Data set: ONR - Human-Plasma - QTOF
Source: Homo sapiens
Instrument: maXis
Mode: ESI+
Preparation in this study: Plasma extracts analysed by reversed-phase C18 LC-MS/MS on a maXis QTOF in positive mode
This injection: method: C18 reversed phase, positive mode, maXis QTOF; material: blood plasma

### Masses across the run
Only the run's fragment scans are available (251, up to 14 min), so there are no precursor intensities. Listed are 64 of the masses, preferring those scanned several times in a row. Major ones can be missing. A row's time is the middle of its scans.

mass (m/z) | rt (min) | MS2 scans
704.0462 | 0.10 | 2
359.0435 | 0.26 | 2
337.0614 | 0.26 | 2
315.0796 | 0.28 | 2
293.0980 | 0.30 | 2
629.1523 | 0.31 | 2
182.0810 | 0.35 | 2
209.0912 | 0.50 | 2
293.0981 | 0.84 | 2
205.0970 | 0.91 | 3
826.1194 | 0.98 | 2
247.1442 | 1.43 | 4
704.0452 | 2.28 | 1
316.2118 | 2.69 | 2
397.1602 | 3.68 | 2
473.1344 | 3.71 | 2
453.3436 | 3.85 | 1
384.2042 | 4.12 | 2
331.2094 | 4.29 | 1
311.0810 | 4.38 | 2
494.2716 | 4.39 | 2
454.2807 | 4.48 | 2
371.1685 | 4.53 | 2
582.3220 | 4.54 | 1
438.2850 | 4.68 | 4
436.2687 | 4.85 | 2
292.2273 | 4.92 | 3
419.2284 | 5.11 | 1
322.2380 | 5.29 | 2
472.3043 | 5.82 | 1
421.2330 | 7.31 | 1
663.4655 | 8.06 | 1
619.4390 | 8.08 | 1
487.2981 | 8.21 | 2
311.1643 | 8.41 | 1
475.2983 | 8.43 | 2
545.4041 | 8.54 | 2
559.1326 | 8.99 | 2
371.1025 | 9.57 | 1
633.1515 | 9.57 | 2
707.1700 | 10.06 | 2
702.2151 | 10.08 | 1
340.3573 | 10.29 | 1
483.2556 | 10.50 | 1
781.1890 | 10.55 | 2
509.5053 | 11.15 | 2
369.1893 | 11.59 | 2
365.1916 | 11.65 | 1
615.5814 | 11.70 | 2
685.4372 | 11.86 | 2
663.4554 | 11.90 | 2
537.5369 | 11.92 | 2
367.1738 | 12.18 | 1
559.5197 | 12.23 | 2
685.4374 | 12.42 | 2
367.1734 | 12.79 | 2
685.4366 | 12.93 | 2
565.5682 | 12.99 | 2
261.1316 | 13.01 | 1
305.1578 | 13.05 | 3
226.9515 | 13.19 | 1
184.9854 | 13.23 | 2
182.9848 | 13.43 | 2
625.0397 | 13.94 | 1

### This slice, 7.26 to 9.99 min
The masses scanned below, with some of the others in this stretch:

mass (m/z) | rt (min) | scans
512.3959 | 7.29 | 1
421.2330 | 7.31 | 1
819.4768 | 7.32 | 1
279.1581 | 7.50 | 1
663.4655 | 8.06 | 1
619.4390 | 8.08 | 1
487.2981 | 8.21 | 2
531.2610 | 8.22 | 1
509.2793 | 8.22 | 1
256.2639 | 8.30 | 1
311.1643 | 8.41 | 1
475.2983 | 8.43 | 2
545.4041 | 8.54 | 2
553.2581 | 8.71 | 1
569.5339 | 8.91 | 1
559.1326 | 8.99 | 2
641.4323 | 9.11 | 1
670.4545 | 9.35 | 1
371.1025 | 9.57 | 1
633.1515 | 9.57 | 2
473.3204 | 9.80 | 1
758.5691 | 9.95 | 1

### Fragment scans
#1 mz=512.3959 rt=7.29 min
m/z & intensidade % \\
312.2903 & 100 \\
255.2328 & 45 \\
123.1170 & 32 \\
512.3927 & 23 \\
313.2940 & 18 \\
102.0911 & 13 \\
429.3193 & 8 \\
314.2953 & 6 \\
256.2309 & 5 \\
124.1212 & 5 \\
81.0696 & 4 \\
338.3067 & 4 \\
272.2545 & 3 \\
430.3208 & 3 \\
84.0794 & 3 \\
C29H54NO6+; most likely C29H53NO6 as [M+H]+. No structure assigned.
Annotated peaks:
  512.3927 C29H54NO6+ (precursor)
  429.3193 C24H45O6+ (loss of C5H9N)
  312.2903 C19H38NO2+
  123.1170 C9H15+
  102.0911 C5H12NO+
  81.0696 C6H9+
Structure candidates for C29H53NO6 [M+H]+, most likely first:
  CCCCCCCCCCCCCC(=O)OCCN1C(C)(C)CC(OC(=O)CCC(=O)O)CC1(C)C (in silico), p=0.17
  something else, p=0.83

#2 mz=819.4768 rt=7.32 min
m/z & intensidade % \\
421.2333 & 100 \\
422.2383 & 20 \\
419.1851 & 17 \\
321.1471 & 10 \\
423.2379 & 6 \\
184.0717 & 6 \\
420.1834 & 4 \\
Best ion formula, uncertain: C36H78NaO14P2+.

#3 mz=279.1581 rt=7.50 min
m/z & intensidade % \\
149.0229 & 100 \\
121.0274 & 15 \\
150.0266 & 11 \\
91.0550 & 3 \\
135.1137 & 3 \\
C16H23O4+; most likely C16H22O4 as [M+H]+. No structure assigned. Class: Benzene and substituted derivatives. This scan alone may not settle the call.
Annotated peaks:
  149.0229 C8H5O3+
  121.0274 C7H5O2+

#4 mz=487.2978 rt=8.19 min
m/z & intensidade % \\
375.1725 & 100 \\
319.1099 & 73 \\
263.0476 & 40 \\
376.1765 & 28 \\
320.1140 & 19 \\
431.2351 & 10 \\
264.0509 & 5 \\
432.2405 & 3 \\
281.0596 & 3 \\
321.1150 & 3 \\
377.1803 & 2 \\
[M+H]+ of C29H43O4P; best candidate, uncertain: CC(C)(C)c1cc2c(c(C(C)(C)C)c1)OP(=O)(O)Oc1c(cc(C(C)(C)C)cc1C(C)(C)C)C2. Class: Organic phosphoric acids and derivatives.
Annotated peaks:
  431.2351 C25H36O4P+ (loss of C4H8)
  375.1725 C21H28O4P+
  319.1099 C17H20O4P+
  263.0476 C13H12O4P+
Structure candidates for C29H43O4P [M+H]+, most likely first:
  CC(C)(C)c1cc2c(c(C(C)(C)C)c1)OP(=O)(O)Oc1c(cc(C(C)(C)C)cc1C(C)(C)C)C2, p=0.53
  CC(C)(C)c1ccc2c(C(C)(C)C)c1Cc1c(C(C)(C)C)ccc(c1C(C)(C)C)OP(=O)(O)O2, p=0.04
  COP1(=O)Oc2c(cc(C(C)(C)C)cc2C(C)(C)C)-c2cc(C(C)(C)C)cc(C(C)(C)C)c2O1, p=0.04
  CC(C)(C)c1cc2c(c(C(C)(C)C)c1)Cc1c(cc(C(C)(C)C)cc1C(C)(C)C)OP(=O)(O)O2, p=0.04
  something else, p=0.35

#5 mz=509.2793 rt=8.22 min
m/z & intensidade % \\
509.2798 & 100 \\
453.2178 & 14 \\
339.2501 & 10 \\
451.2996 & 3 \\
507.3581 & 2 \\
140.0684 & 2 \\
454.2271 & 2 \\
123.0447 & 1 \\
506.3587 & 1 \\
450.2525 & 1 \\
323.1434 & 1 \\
Appears at about the same time as scan 4, and the two masses fit one molecule, C29H43O4P, as [M+H]+ there and [M+Na]+ here. The ion is then C29H43NaO4P+.

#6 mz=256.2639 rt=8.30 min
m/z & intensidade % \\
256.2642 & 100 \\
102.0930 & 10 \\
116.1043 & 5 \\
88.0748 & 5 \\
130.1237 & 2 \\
Ion formula C16H34NO+; adduct and structure open. This scan alone may not settle the call.

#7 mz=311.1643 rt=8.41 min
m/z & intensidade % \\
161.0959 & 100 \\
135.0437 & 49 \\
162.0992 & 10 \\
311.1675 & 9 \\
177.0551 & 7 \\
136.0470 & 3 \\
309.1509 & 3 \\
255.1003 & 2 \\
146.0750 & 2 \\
Avobenzone, C20H22O3, [M+H]+, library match (level 2). SMILES C(=O)(CC(=O)c1ccc(OC)cc1)c1ccc(C(C)(C)C)cc1 A positional isomer or stereoisomer could give the same spectrum. (Phenylpropanoids and polyketides > Linear 1,3-diarylpropanoids).
Annotated peaks:
  311.1675 C20H23O3+ (precursor)
  177.0551 C10H9O3+ (*C(=O)CC(=O)c1ccc(OC)cc1)
  161.0959 C11H13O+ (*C(=O)c1ccc(C(C)(C)C)cc1)
  135.0437 C8H7O2+ methylenedioxybenzyl or methoxybenzoyl

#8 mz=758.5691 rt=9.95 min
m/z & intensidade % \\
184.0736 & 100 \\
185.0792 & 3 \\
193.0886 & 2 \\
C42H81NO8P+; most likely C42H80NO8P as [M+H]+. No structure assigned. Class: Glycerophospholipids.
Annotated peaks:
  184.0736 C5H15NO4P+

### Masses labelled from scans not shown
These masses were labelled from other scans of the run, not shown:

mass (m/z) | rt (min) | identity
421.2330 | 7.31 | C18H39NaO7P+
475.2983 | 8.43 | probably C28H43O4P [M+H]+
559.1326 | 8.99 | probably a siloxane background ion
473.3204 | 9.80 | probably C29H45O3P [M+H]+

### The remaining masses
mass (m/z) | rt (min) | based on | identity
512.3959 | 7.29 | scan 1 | probably C29H53NO6 [M+H]+
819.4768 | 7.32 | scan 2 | tentatively C36H78NaO14P2+
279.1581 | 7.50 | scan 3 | probably C16H22O4 [M+H]+
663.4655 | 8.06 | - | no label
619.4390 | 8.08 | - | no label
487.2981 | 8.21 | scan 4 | tentatively CC(C)(C)c1cc2c(c(C(C)(C)C)c1)OP(=O)(O)Oc1c(cc(C(C)(C)C)cc1C(C)(C)C)C2, C29H43O4P [M+H]+, usually a lab contaminant
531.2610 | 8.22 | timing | probably [M+2Na-H]+ of the molecule that gives 487.2981 (C29H43O4P), usually a lab contaminant
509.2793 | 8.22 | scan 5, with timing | probably [M+Na]+ of the molecule that gives 487.2981 (C29H43O4P), usually a lab contaminant
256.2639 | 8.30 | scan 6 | probably C16H34NO+
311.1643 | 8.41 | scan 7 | putatively Avobenzone, C20H22O3 [M+H]+
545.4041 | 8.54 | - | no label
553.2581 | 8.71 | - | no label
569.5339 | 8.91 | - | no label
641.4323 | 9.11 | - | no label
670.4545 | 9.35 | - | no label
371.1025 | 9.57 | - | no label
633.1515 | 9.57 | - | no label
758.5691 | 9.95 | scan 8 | probably C42H80NO8P [M+H]+

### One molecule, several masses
- At 8.21 min, 3 masses probably come from one molecule, tentatively CC(C)(C)c1cc2c(c(C(C)(C)C)c1)OP(=O)(O)Oc1c(cc(C(C)(C)C)cc1C(C)(C)C)C2 (C29H43O4P), usually a lab contaminant: 487.2981 [M+H]+, 509.2793 [M+Na]+ and 531.2610 [M+2Na-H]+.